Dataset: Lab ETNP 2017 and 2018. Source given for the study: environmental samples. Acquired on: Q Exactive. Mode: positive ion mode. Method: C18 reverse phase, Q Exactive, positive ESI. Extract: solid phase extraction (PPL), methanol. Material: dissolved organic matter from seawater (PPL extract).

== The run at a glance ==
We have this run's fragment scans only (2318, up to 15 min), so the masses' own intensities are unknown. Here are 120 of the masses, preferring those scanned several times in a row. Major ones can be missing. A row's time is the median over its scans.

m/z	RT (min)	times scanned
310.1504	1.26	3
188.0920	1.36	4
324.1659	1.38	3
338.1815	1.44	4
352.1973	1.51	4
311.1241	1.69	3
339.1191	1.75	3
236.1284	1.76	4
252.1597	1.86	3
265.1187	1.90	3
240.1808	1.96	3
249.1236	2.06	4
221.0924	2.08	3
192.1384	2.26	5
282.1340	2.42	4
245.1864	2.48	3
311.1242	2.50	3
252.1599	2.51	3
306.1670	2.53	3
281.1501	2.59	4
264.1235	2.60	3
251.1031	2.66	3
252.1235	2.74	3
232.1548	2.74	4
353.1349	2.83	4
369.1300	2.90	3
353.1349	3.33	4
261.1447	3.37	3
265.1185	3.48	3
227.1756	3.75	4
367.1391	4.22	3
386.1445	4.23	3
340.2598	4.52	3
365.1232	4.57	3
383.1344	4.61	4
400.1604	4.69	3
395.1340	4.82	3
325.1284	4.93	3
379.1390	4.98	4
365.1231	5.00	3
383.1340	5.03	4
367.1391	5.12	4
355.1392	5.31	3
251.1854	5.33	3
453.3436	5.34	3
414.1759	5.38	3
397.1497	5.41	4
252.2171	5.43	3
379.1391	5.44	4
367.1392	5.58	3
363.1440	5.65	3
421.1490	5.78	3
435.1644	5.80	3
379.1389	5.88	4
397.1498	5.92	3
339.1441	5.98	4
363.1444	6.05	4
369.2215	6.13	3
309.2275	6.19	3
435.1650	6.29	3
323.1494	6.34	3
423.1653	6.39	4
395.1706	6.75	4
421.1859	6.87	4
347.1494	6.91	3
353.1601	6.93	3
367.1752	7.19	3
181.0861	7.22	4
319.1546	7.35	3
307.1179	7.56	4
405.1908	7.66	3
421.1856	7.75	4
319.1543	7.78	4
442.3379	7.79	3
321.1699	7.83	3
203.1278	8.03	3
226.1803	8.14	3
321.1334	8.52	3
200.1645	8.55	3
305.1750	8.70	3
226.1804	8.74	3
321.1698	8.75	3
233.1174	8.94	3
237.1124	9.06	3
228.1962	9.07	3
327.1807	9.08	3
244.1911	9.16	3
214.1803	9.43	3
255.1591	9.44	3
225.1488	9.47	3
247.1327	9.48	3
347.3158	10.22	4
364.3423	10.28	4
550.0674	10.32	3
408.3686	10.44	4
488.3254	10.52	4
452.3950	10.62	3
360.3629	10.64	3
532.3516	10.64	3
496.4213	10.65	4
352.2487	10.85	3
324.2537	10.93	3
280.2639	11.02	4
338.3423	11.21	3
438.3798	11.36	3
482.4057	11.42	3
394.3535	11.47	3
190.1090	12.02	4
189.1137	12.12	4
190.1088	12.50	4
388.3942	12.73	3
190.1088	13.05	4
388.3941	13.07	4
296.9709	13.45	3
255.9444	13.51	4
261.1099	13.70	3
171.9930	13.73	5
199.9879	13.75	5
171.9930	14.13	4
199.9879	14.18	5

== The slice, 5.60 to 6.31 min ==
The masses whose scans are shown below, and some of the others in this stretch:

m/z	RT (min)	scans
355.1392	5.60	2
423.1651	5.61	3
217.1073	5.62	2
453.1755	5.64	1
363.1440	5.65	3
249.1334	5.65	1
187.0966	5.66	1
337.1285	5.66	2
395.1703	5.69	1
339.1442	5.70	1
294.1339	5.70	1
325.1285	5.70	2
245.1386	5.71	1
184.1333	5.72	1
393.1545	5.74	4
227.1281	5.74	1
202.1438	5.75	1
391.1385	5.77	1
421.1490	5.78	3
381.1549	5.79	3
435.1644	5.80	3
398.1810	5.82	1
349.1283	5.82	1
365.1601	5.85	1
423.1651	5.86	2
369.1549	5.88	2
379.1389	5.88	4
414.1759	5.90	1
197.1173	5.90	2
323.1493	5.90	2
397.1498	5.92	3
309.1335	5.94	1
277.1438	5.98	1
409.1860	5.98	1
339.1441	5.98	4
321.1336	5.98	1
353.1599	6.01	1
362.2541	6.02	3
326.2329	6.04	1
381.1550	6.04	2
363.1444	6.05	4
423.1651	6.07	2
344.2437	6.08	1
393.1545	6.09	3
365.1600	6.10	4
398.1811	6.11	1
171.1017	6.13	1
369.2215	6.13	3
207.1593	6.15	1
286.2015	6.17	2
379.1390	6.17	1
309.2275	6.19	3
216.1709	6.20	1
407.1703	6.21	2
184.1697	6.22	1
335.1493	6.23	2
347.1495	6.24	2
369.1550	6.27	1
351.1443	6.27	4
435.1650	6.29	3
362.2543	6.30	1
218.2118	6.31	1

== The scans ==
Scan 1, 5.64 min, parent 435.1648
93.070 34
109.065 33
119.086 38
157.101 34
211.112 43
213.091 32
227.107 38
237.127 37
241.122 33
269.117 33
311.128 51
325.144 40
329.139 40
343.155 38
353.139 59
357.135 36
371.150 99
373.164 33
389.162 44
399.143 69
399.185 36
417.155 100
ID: Likely formula C22H26O9 ([M+H]+, ion C22H27O9+). (p = 0.71).
Fragment ions: 417.155 = C22H25O8+ (H2O lost); 399.143 = C22H23O7+ (2 H2O lost); 373.164 = C21H25O6+ (CH2O3 lost); 371.150 = C21H23O6+ (CH2O2 + H2O lost); 357.135 = C20H21O6+ (C2H6O3 lost); 353.139 = C21H21O5+; 343.155 = C20H23O5+ (C2H4O4 lost); 329.139 = C19H21O5+; 325.144 = C20H21O4+; 311.128 = C19H19O4+; 269.117 = C17H17O3+; 241.122 = C16H17O2+; 237.127 = C17H17O+; 227.107 = C15H15O2+; 213.091 = C14H13O2+; 211.112 = C15H15O+; 157.101 = C12H13+; 119.086 = C9H11+; 109.065 = C7H9O+; 93.070 = C7H9+

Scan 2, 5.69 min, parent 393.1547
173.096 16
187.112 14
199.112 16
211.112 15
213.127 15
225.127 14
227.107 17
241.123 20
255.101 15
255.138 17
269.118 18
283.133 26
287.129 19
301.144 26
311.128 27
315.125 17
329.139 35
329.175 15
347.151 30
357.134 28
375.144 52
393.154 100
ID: Ion formula C20H25O8+; adduct and structure open. (p = 1.00).
Fragment ions: 393.154 = C20H25O8+ (precursor); 375.144 = C20H23O7+ (H2O lost); 357.134 = C20H21O6+ (2 H2O lost); 329.139 = C19H21O5+ (CH2O2 + H2O lost); 311.128 = C19H19O4+; 301.144 = C18H21O4+ (C2H4O4 lost); 287.129 = C17H19O4+; 283.133 = C18H19O3+; 269.118 = C17H17O3+; 255.138 = C17H19O2+; 255.101 = C16H15O3+; 241.123 = C16H17O2+; 227.107 = C15H15O2+; 225.127 = C16H17O+; 213.127 = C15H17O+; 211.112 = C15H15O+; 199.112 = C14H15O+; 187.112 = C13H15O+; 173.096 = C12H13O+

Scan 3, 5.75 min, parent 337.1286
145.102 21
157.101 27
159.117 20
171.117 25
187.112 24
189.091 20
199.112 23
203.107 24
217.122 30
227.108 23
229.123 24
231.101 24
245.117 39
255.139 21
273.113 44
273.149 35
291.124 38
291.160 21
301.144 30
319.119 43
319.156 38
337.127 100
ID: Ion formula probably C17H21O7+. (p = 0.67).
Fragment ions: 337.127 = C17H21O7+ (precursor); 319.119 = C17H19O6+ (H2O lost); 291.124 = C16H19O5+ (CH2O2 lost); 273.113 = C16H17O4+ (CH2O2 + H2O lost); 245.117 = C15H17O3+ (C2H4O4 lost); 231.101 = C14H15O3+; 229.123 = C15H17O2+; 227.108 = C15H15O2+; 217.122 = C14H17O2+; 203.107 = C13H15O2+; 199.112 = C14H15O+; 189.091 = C12H13O2+; 187.112 = C13H15O+; 171.117 = C13H15+; 159.117 = C12H15+; 157.101 = C12H13+; 145.102 = C11H13+

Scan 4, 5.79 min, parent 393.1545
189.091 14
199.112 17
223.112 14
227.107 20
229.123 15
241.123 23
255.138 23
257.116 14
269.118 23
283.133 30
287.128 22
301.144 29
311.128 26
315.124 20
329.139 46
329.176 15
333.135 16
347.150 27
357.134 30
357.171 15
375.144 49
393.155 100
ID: Ion formula C20H25O8+; adduct and structure open. (p = 1.00).
Fragment ions: 393.155 = C20H25O8+ (precursor); 375.144 = C20H23O7+ (H2O lost); 357.134 = C20H21O6+ (2 H2O lost); 347.150 = C19H23O6+ (CH2O2 lost); 329.139 = C19H21O5+ (CH2O2 + H2O lost); 315.124 = C18H19O5+ (C2H6O3 lost); 311.128 = C19H19O4+; 301.144 = C18H21O4+ (C2H4O4 lost); 287.128 = C17H19O4+; 283.133 = C18H19O3+; 269.118 = C17H17O3+; 255.138 = C17H19O2+; 241.123 = C16H17O2+; 229.123 = C15H17O2+; 227.107 = C15H15O2+; 223.112 = C16H15O+; 199.112 = C14H15O+; 189.091 = C12H13O2+

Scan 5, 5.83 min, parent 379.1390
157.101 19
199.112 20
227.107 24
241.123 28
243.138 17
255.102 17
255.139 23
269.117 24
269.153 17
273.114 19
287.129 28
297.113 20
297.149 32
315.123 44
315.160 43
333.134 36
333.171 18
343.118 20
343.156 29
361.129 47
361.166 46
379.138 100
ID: Ion formula C19H23O8+; adduct and structure open. (p = 0.98).
Fragment ions: 379.138 = C19H23O8+ (precursor); 361.129 = C19H21O7+ (H2O lost); 343.118 = C19H19O6+ (2 H2O lost); 333.134 = C18H21O6+ (CH2O2 lost); 315.123 = C18H19O5+ (CH2O2 + H2O lost); 297.113 = C18H17O4+; 287.129 = C17H19O4+ (C2H4O4 lost); 269.117 = C17H17O3+; 255.139 = C17H19O2+; 255.102 = C16H15O3+; 243.138 = C16H19O2+; 241.123 = C16H17O2+; 227.107 = C15H15O2+; 199.112 = C14H15O+; 157.101 = C12H13+

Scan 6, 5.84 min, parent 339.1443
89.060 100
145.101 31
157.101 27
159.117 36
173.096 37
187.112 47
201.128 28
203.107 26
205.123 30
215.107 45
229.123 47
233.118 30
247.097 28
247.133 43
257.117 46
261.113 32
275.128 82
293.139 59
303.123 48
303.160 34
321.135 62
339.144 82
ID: Likely formula C17H22O7 ([M+H]+, ion C17H23O7+). (p = 0.95).
Fragment ions: 339.144 = C17H23O7+ (precursor); 303.123 = C17H19O5+ (2 H2O lost); 293.139 = C16H21O5+ (CH2O2 lost); 275.128 = C16H19O4+ (CH2O2 + H2O lost); 261.113 = C15H17O4+ (C2H6O3 lost); 257.117 = C16H17O3+; 247.133 = C15H19O3+ (C2H4O4 lost); 247.097 = C14H15O4+ (C3H8O3 lost); 233.118 = C14H17O3+; 229.123 = C15H17O2+; 215.107 = C14H15O2+; 205.123 = C13H17O2+; 203.107 = C13H15O2+; 201.128 = C14H17O+; 187.112 = C13H15O+; 173.096 = C12H13O+; 159.117 = C12H15+; 157.101 = C12H13+; 145.101 = C11H13+; 89.060 = C4H9O2+

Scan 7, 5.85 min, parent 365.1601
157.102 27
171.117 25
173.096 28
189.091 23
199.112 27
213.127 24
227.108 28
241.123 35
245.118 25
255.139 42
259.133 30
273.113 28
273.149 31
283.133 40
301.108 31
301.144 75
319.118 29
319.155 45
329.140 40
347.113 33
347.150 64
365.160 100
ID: Likely formula C19H24O7 ([M+H]+, ion C19H25O7+). (p = 0.90).
Fragment ions: 365.160 = C19H25O7+ (precursor); 347.150 = C19H23O6+ (H2O lost); 329.140 = C19H21O5+ (2 H2O lost); 319.155 = C18H23O5+ (CH2O2 lost); 319.118 = C17H19O6+ (C2H6O lost); 301.144 = C18H21O4+ (CH2O2 + H2O lost); 301.108 = C17H17O5+; 283.133 = C18H19O3+; 273.149 = C17H21O3+ (C2H4O4 lost); 273.113 = C16H17O4+ (C3H8O3 lost); 259.133 = C16H19O3+; 255.139 = C17H19O2+; 245.118 = C15H17O3+; 241.123 = C16H17O2+; 227.108 = C15H15O2+; 213.127 = C15H17O+; 199.112 = C14H15O+; 189.091 = C12H13O2+; 173.096 = C12H13O+; 171.117 = C13H15+; 157.102 = C12H13+

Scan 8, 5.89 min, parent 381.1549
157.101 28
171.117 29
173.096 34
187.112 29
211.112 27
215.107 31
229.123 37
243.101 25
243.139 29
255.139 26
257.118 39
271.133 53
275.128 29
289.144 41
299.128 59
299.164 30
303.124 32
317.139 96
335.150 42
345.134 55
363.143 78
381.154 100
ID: Likely formula C19H24O8 ([M+H]+, ion C19H25O8+). (p = 0.96).
Fragment ions: 381.154 = C19H25O8+ (precursor); 345.134 = C19H21O6+ (2 H2O lost); 335.150 = C18H23O6+ (CH2O2 lost); 317.139 = C18H21O5+ (CH2O2 + H2O lost); 303.124 = C17H19O5+ (C2H6O3 lost); 299.128 = C18H19O4+; 289.144 = C17H21O4+ (C2H4O4 lost); 275.128 = C16H19O4+; 271.133 = C17H19O3+; 257.118 = C16H17O3+; 255.139 = C17H19O2+; 243.139 = C16H19O2+; 243.101 = C15H15O3+; 229.123 = C15H17O2+; 215.107 = C14H15O2+; 211.112 = C15H15O+; 187.112 = C13H15O+; 173.096 = C12H13O+; 171.117 = C13H15+; 157.101 = C12H13+

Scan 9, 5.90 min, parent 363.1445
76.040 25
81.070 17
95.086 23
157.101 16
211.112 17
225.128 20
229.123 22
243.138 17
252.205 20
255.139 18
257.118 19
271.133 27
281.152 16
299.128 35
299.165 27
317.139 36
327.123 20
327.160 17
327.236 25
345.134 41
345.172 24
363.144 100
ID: Ion formula C19H23O7+; adduct and structure open. May be an in-source fragment. (p = 1.00).
Fragment ions: 363.144 = C19H23O7+ (precursor); 345.134 = C19H21O6+ (H2O lost); 327.123 = C19H19O5+ (2 H2O lost); 317.139 = C18H21O5+ (CH2O2 lost); 299.128 = C18H19O4+ (CH2O2 + H2O lost); 271.133 = C17H19O3+ (C2H4O4 lost); 257.118 = C16H17O3+; 255.139 = C17H19O2+; 243.138 = C16H19O2+; 229.123 = C15H17O2+; 225.128 = C16H17O+; 211.112 = C15H15O+; 157.101 = C12H13+; 95.086 = C7H11+; 81.070 = C6H9+

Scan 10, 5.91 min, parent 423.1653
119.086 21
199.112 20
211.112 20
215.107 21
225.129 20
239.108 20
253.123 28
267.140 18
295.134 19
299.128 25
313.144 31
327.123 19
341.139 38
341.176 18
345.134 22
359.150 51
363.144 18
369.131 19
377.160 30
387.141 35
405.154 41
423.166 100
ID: Likely formula C21H26O9 ([M+H]+, ion C21H27O9+). (p = 0.92).
Fragment ions: 423.166 = C21H27O9+ (precursor); 405.154 = C21H25O8+ (H2O lost); 377.160 = C20H25O7+ (CH2O2 lost); 363.144 = C19H23O7+ (C2H4O2 lost); 359.150 = C20H23O6+ (CH2O2 + H2O lost); 345.134 = C19H21O6+ (C2H6O3 lost); 341.139 = C20H21O5+; 327.123 = C19H19O5+; 313.144 = C19H21O4+; 299.128 = C18H19O4+; 295.134 = C19H19O3+; 253.123 = C17H17O2+; 225.129 = C16H17O+; 215.107 = C14H15O2+; 211.112 = C15H15O+; 199.112 = C14H15O+; 119.086 = C9H11+

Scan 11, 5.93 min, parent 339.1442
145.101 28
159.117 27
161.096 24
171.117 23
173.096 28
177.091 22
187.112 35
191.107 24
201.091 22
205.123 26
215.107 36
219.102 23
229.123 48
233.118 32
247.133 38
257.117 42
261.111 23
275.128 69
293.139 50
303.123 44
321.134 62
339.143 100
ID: Likely formula C17H22O7 ([M+H]+, ion C17H23O7+). (p = 0.97).
Fragment ions: 339.143 = C17H23O7+ (precursor); 321.134 = C17H21O6+ (H2O lost); 303.123 = C17H19O5+ (2 H2O lost); 293.139 = C16H21O5+ (CH2O2 lost); 275.128 = C16H19O4+ (CH2O2 + H2O lost); 257.117 = C16H17O3+; 247.133 = C15H19O3+ (C2H4O4 lost); 233.118 = C14H17O3+; 229.123 = C15H17O2+; 219.102 = C13H15O3+; 215.107 = C14H15O2+; 205.123 = C13H17O2+; 201.091 = C13H13O2+; 191.107 = C12H15O2+; 187.112 = C13H15O+; 177.091 = C11H13O2+; 173.096 = C12H13O+; 171.117 = C13H15+; 161.096 = C11H13O+; 159.117 = C12H15+; 145.101 = C11H13+

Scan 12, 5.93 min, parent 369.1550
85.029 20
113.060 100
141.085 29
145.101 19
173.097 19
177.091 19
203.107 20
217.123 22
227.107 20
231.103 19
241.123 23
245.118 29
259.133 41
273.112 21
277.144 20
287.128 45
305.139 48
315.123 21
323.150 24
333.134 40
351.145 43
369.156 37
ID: Likely formula C18H24O8 ([M+H]+, ion C18H25O8+). (p = 0.81).
Fragment ions: 369.156 = C18H25O8+ (precursor); 351.145 = C18H23O7+ (H2O lost); 333.134 = C18H21O6+ (2 H2O lost); 323.150 = C17H23O6+ (CH2O2 lost); 315.123 = C18H19O5+ (3 H2O lost); 305.139 = C17H21O5+ (CH2O2 + H2O lost); 287.128 = C17H19O4+; 277.144 = C16H21O4+ (C2H4O4 lost); 273.112 = C16H17O4+; 259.133 = C16H19O3+; 245.118 = C15H17O3+; 241.123 = C16H17O2+; 231.103 = C14H15O3+; 227.107 = C15H15O2+; 217.123 = C14H17O2+; 203.107 = C13H15O2+; 177.091 = C11H13O2+; 173.097 = C12H13O+; 145.101 = C11H13+; 113.060 = C6H9O2+; 85.029 = C4H5O2+

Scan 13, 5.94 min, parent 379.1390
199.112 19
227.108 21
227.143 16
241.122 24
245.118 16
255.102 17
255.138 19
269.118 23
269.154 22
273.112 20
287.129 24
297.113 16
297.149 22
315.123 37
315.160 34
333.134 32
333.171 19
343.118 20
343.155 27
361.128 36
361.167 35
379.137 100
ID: Ion formula C19H23O8+; adduct and structure open. (p = 0.98).
Fragment ions: 379.137 = C19H23O8+ (precursor); 361.128 = C19H21O7+ (H2O lost); 343.118 = C19H19O6+ (2 H2O lost); 333.134 = C18H21O6+ (CH2O2 lost); 315.123 = C18H19O5+ (CH2O2 + H2O lost); 297.113 = C18H17O4+; 287.129 = C17H19O4+ (C2H4O4 lost); 273.112 = C16H17O4+; 269.118 = C17H17O3+; 255.138 = C17H19O2+; 255.102 = C16H15O3+; 245.118 = C15H17O3+; 241.122 = C16H17O2+; 227.143 = C16H19O+; 227.108 = C15H15O2+; 199.112 = C14H15O+

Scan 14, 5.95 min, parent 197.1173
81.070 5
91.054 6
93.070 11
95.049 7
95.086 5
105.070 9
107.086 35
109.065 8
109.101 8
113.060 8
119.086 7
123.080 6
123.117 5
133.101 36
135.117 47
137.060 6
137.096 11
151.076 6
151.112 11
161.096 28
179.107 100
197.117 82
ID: [M+H]+, C11H16O3, CC1(C)CC(O)CC2(C)OC(=O)C=C12, Loliolide [level 2].
Fragment ions: 197.117 = C11H17O3+ (precursor); 179.107 = C11H15O2+ (H2O lost); 161.096 = C11H13O+ (2 H2O lost); 151.112 = C10H15O+ (CH2O2 lost); 151.076 = C9H11O2+ (C2H6O lost); 137.096 = C9H13O+ (C2H4O2 lost); 137.060 = C8H9O2+ (C3H8O lost); 135.117 = C10H15+ (CH2O3 lost); 133.101 = C10H13+ (CH2O2 + H2O lost); 123.117 = C9H15+ (C2H2O3 lost); 123.080 = C8H11O+ (C3H6O2 lost); 119.086 = C9H11+ (C2H6O3 lost); 113.060 = C6H9O2+ (C5H8O lost); 109.101 = C8H13+ (C3H4O3 lost); 109.065 = C7H9O+ (C4H8O2 lost); 107.086 = C8H11+ (C3H6O3 lost); 105.070 = C8H9+ (C3H8O3 lost); 95.086 = C7H11+; 95.049 = C6H7O+; 93.070 = C7H9+; 91.054 = C7H7+; 81.070 = C6H9+

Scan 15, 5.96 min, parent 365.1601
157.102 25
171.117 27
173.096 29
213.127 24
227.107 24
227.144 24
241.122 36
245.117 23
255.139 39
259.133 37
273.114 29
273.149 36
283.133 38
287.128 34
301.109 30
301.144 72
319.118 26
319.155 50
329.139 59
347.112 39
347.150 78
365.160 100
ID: Likely formula C19H24O7 ([M+H]+, ion C19H25O7+). (p = 0.90).
Fragment ions: 365.160 = C19H25O7+ (precursor); 347.150 = C19H23O6+ (H2O lost); 329.139 = C19H21O5+ (2 H2O lost); 319.155 = C18H23O5+ (CH2O2 lost); 319.118 = C17H19O6+ (C2H6O lost); 301.144 = C18H21O4+ (CH2O2 + H2O lost); 287.128 = C17H19O4+ (C2H6O3 lost); 283.133 = C18H19O3+; 273.149 = C17H21O3+ (C2H4O4 lost); 259.133 = C16H19O3+; 255.139 = C17H19O2+; 245.117 = C15H17O3+; 241.122 = C16H17O2+; 227.144 = C16H19O+; 227.107 = C15H15O2+; 213.127 = C15H17O+; 173.096 = C12H13O+; 171.117 = C13H15+; 157.102 = C12H13+

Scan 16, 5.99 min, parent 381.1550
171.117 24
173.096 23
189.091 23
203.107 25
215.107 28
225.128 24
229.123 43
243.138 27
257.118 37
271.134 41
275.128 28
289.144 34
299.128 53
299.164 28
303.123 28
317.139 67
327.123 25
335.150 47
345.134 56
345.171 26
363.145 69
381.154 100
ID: Likely formula C19H24O8 ([M+H]+, ion C19H25O8+). (p = 0.97).
Fragment ions: 381.154 = C19H25O8+ (precursor); 363.145 = C19H23O7+ (H2O lost); 345.134 = C19H21O6+ (2 H2O lost); 335.150 = C18H23O6+ (CH2O2 lost); 327.123 = C19H19O5+ (3 H2O lost); 317.139 = C18H21O5+ (CH2O2 + H2O lost); 303.123 = C17H19O5+ (C2H6O3 lost); 299.128 = C18H19O4+; 289.144 = C17H21O4+ (C2H4O4 lost); 275.128 = C16H19O4+; 271.134 = C17H19O3+; 257.118 = C16H17O3+; 243.138 = C16H19O2+; 229.123 = C15H17O2+; 225.128 = C16H17O+; 215.107 = C14H15O2+; 203.107 = C13H15O2+; 189.091 = C12H13O2+; 173.096 = C12H13O+; 171.117 = C13H15+

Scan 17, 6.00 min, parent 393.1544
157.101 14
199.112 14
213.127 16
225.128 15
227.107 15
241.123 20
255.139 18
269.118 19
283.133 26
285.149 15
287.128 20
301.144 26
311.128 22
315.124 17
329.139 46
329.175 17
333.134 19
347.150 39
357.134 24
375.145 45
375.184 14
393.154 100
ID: Ion formula C20H25O8+; adduct and structure open. (p = 1.00).
Fragment ions: 393.154 = C20H25O8+ (precursor); 375.145 = C20H23O7+ (H2O lost); 357.134 = C20H21O6+ (2 H2O lost); 347.150 = C19H23O6+ (CH2O2 lost); 333.134 = C18H21O6+ (C2H4O2 lost); 329.139 = C19H21O5+ (CH2O2 + H2O lost); 315.124 = C18H19O5+ (C2H6O3 lost); 311.128 = C19H19O4+; 301.144 = C18H21O4+ (C2H4O4 lost); 287.128 = C17H19O4+; 285.149 = C18H21O3+; 283.133 = C18H19O3+; 269.118 = C17H17O3+; 255.139 = C17H19O2+; 241.123 = C16H17O2+; 227.107 = C15H15O2+; 225.128 = C16H17O+; 213.127 = C15H17O+; 199.112 = C14H15O+; 157.101 = C12H13+

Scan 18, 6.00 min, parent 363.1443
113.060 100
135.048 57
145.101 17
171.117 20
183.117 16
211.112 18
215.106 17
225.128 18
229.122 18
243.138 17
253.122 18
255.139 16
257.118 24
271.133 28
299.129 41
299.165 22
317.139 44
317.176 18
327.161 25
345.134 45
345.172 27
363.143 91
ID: Ion formula C19H23O7+; adduct and structure open. (p = 0.99).
Fragment ions: 363.143 = C19H23O7+ (precursor); 345.134 = C19H21O6+ (H2O lost); 317.139 = C18H21O5+ (CH2O2 lost); 299.129 = C18H19O4+ (CH2O2 + H2O lost); 271.133 = C17H19O3+ (C2H4O4 lost); 257.118 = C16H17O3+; 255.139 = C17H19O2+; 253.122 = C17H17O2+; 243.138 = C16H19O2+; 229.122 = C15H17O2+; 225.128 = C16H17O+; 215.106 = C14H15O2+; 211.112 = C15H15O+; 183.117 = C14H15+; 171.117 = C13H15+; 145.101 = C11H13+; 113.060 = C6H9O2+

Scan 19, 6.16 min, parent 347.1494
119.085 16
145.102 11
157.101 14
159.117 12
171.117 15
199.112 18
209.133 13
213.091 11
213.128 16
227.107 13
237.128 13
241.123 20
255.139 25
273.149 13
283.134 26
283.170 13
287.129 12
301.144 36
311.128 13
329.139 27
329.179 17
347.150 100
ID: Ion formula C19H23O6+; adduct and structure open. (p = 1.00).
Fragment ions: 347.150 = C19H23O6+ (precursor); 329.139 = C19H21O5+ (H2O lost); 311.128 = C19H19O4+ (2 H2O lost); 301.144 = C18H21O4+ (CH2O2 lost); 287.129 = C17H19O4+ (C2H4O2 lost); 283.134 = C18H19O3+ (CH2O2 + H2O lost); 273.149 = C17H21O3+ (C2H2O3 lost); 255.139 = C17H19O2+ (C2H4O4 lost); 241.123 = C16H17O2+; 237.128 = C17H17O+; 227.107 = C15H15O2+; 213.128 = C15H17O+; 213.091 = C14H13O2+; 209.133 = C16H17+; 199.112 = C14H15O+; 171.117 = C13H15+; 159.117 = C12H15+; 157.101 = C12H13+; 145.102 = C11H13+; 119.085 = C9H11+

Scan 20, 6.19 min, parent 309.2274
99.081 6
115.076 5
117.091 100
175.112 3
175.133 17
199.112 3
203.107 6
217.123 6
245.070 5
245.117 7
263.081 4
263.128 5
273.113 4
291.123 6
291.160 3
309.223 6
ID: Likely formula C15H32O6 ([M+H]+, ion C15H33O6+). (p = 0.98).
Fragment ions: 175.133 = C9H19O3+; 117.091 = C6H13O2+; 115.076 = C6H11O2+; 99.081 = C6H11O+

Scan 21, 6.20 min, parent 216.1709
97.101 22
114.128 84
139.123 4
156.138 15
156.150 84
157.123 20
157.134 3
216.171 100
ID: Likely formula C10H21N3O2 ([M+H]+, ion C10H22N3O2+). (p = 0.99).
Fragment ions: 216.171 = C10H22N3O2+ (precursor); 157.123 = C9H17O2+ (CH5N3 lost); 156.150 = C8H18N3+ (C2H4O2 lost); 156.138 = C9H18NO+ (CH4N2O lost); 139.123 = C8H15N2+ (C2H7NO2 lost); 114.128 = C7H16N+; 97.101 = C7H13+

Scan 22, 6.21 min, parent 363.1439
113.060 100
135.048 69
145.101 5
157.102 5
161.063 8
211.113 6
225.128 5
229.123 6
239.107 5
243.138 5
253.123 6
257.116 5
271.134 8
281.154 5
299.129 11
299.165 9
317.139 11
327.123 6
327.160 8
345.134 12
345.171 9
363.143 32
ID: Ion formula C19H23O7+; adduct and structure open. (p = 0.99).
Fragment ions: 363.143 = C19H23O7+ (precursor); 345.134 = C19H21O6+ (H2O lost); 327.123 = C19H19O5+ (2 H2O lost); 317.139 = C18H21O5+ (CH2O2 lost); 299.129 = C18H19O4+ (CH2O2 + H2O lost); 271.134 = C17H19O3+ (C2H4O4 lost); 253.123 = C17H17O2+; 243.138 = C16H19O2+; 239.107 = C16H15O2+; 229.123 = C15H17O2+; 225.128 = C16H17O+; 211.113 = C15H15O+; 157.102 = C12H13+; 145.101 = C11H13+; 113.060 = C6H9O2+

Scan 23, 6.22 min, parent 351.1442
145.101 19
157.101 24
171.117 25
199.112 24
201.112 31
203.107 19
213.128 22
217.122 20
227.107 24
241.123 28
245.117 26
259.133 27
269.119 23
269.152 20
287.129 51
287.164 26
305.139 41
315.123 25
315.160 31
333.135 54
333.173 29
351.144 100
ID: Ion formula C18H23O7+; adduct and structure open. (p = 1.00).
Fragment ions: 351.144 = C18H23O7+ (precursor); 333.135 = C18H21O6+ (H2O lost); 315.123 = C18H19O5+ (2 H2O lost); 305.139 = C17H21O5+ (CH2O2 lost); 287.129 = C17H19O4+ (CH2O2 + H2O lost); 259.133 = C16H19O3+ (C2H4O4 lost); 245.117 = C15H17O3+; 241.123 = C16H17O2+; 227.107 = C15H15O2+; 217.122 = C14H17O2+; 213.128 = C15H17O+; 203.107 = C13H15O2+; 201.112 = C10H17O4+; 199.112 = C14H15O+; 171.117 = C13H15+; 157.101 = C12H13+; 145.101 = C11H13+

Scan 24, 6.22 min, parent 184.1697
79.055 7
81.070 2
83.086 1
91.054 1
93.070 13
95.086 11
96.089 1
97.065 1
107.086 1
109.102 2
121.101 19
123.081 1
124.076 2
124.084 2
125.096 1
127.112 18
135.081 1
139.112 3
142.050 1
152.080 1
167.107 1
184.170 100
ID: Ion formula C11H22NO+; adduct and structure open. (p = 0.94).
Fragment ions: 184.170 = C11H22NO+ (precursor); 139.112 = C9H15O+ (C2H7N lost); 127.112 = C8H15O+ (C3H7N lost); 125.096 = C8H13O+ (C3H9N lost); 121.101 = C9H13+; 109.102 = C8H13+ (C3H9NO lost); 107.086 = C8H11+; 97.065 = C6H9O+ (C5H13N lost); 95.086 = C7H11+ (C4H11NO lost); 93.070 = C7H9+; 91.054 = C7H7+; 83.086 = C6H11+; 81.070 = C6H9+; 79.055 = C6H7+

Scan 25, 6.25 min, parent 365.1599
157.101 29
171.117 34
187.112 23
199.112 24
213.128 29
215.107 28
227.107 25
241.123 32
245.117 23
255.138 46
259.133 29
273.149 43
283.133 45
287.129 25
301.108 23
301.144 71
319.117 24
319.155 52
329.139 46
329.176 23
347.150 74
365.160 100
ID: Likely formula C19H24O7 ([M+H]+, ion C19H25O7+). (p = 0.90).
Fragment ions: 365.160 = C19H25O7+ (precursor); 347.150 = C19H23O6+ (H2O lost); 329.139 = C19H21O5+ (2 H2O lost); 319.155 = C18H23O5+ (CH2O2 lost); 319.117 = C17H19O6+ (C2H6O lost); 301.144 = C18H21O4+ (CH2O2 + H2O lost); 301.108 = C17H17O5+; 287.129 = C17H19O4+ (C2H6O3 lost); 283.133 = C18H19O3+; 273.149 = C17H21O3+ (C2H4O4 lost); 259.133 = C16H19O3+; 255.138 = C17H19O2+; 245.117 = C15H17O3+; 241.123 = C16H17O2+; 227.107 = C15H15O2+; 215.107 = C14H15O2+; 213.128 = C15H17O+; 199.112 = C14H15O+; 187.112 = C13H15O+; 171.117 = C13H15+; 157.101 = C12H13+

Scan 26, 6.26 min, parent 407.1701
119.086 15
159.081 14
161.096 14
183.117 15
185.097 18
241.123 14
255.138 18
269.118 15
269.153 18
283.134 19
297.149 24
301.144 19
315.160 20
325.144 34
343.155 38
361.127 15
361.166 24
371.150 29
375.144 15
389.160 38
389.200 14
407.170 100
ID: Likely formula C21H26O8 ([M+H]+, ion C21H27O8+). (p = 0.91).
Fragment ions: 407.170 = C21H27O8+ (precursor); 389.160 = C21H25O7+ (H2O lost); 375.144 = C20H23O7+ (CH4O lost); 371.150 = C21H23O6+ (2 H2O lost); 361.166 = C20H25O6+ (CH2O2 lost); 343.155 = C20H23O5+ (CH2O2 + H2O lost); 325.144 = C20H21O4+; 315.160 = C19H23O4+ (C2H4O4 lost); 301.144 = C18H21O4+; 297.149 = C19H21O3+; 283.134 = C18H19O3+; 269.153 = C18H21O2+; 269.118 = C17H17O3+; 255.138 = C17H19O2+; 241.123 = C16H17O2+; 185.097 = C13H13O+; 183.117 = C14H15+; 161.096 = C11H13O+; 159.081 = C11H11O+; 119.086 = C9H11+

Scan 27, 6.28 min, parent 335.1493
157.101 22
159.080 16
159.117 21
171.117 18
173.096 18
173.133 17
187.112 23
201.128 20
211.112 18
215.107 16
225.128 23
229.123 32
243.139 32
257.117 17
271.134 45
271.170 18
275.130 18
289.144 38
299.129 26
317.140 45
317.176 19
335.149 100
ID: Ion formula C18H23O6+; adduct and structure open. (p = 1.00).
Fragment ions: 335.149 = C18H23O6+ (precursor); 317.140 = C18H21O5+ (H2O lost); 299.129 = C18H19O4+ (2 H2O lost); 289.144 = C17H21O4+ (CH2O2 lost); 271.134 = C17H19O3+ (CH2O2 + H2O lost); 257.117 = C16H17O3+ (C2H6O3 lost); 243.139 = C16H19O2+ (C2H4O4 lost); 229.123 = C15H17O2+; 225.128 = C16H17O+; 215.107 = C14H15O2+; 211.112 = C15H15O+; 201.128 = C14H17O+; 187.112 = C13H15O+; 173.133 = C13H17+; 173.096 = C12H13O+; 171.117 = C13H15+; 159.117 = C12H15+; 159.080 = C11H11O+; 157.101 = C12H13+

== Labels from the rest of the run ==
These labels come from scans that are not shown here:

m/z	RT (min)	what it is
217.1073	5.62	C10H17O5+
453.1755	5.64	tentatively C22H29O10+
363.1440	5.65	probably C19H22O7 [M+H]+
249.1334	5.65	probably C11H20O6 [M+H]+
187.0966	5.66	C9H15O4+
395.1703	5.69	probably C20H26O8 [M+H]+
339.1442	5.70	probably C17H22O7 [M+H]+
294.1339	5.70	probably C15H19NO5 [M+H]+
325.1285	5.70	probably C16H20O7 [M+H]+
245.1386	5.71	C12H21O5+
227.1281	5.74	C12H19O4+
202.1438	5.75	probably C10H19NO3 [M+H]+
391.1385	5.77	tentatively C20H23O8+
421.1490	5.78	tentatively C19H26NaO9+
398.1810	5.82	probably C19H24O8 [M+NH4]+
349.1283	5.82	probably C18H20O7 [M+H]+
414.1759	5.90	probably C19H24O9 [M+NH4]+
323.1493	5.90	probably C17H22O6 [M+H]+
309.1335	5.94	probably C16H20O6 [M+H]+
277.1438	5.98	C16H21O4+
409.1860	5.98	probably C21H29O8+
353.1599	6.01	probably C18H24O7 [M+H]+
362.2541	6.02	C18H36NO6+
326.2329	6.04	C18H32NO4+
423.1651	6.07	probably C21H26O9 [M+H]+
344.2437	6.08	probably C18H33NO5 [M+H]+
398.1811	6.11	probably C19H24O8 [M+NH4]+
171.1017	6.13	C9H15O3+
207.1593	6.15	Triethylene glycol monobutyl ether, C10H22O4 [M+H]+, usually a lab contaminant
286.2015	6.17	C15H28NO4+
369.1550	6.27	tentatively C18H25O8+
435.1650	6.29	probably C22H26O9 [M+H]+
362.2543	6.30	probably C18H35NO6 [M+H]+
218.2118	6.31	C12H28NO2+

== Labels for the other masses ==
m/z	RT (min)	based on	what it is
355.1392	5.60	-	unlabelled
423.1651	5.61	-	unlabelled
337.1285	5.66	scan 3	tentatively C17H21O7+
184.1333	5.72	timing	probably [M+H-H2O]+ of the molecule that gives 202.1438 (C10H19NO3)
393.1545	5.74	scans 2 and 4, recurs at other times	C20H25O8+ (perhaps background, or a peak's tail)
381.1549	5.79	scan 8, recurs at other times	probably C19H24O8 [M+H]+ (perhaps background, or a peak's tail)
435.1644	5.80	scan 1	probably C22H26O9 [M+H]+
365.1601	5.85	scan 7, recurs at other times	probably C19H24O7 [M+H]+ (perhaps background, or a peak's tail)
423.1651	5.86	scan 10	probably C21H26O9 [M+H]+
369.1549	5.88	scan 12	probably C18H24O8 [M+H]+
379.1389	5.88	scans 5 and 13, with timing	probably [M+H-H2O]+ of the molecule that gives 414.1759 (C19H24O9)
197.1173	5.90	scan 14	putatively Loliolide, C11H16O3 [M+H]+
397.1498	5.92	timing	probably [M+H]+ of the molecule that gives 414.1759 (C19H24O9)
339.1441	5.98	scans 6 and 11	probably C17H22O7 [M+H]+
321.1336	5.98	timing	probably [M+H-H2O]+ of the molecule that gives 339.1441 (C17H22O7)
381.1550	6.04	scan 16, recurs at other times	probably C19H24O8 [M+H]+ (perhaps background, or a peak's tail)
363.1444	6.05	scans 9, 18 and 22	C19H23O7+
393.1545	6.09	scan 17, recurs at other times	C20H25O8+ (perhaps background, or a peak's tail)
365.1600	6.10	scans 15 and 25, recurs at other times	probably C19H24O7 [M+H]+ (perhaps background, or a peak's tail)
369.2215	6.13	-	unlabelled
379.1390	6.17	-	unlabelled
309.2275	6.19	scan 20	probably C15H32O6 [M+H]+
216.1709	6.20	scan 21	probably C10H21N3O2 [M+H]+
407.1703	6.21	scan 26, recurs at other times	probably C21H26O8 [M+H]+ (perhaps background, or a peak's tail)
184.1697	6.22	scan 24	C11H22NO+
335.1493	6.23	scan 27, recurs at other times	C18H23O6+ (perhaps background, or a peak's tail)
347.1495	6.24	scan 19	C19H23O6+
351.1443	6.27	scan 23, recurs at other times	C18H23O7+ (perhaps background, or a peak's tail)

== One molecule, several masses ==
- At 5.75 min, 2 masses probably come from one molecule, C10H19NO3: 202.1438 [M+H]+ and 184.1333 [M+H-H2O]+.
- At 5.90 min, 3 masses probably come from one molecule, C19H24O9: 414.1759 [M+NH4]+, 397.1498 [M+H]+ and 379.1389 [M+H-H2O]+.
- At 5.98 min, 2 masses probably come from one molecule, C17H22O7: 339.1441 [M+H]+ and 321.1336 [M+H-H2O]+.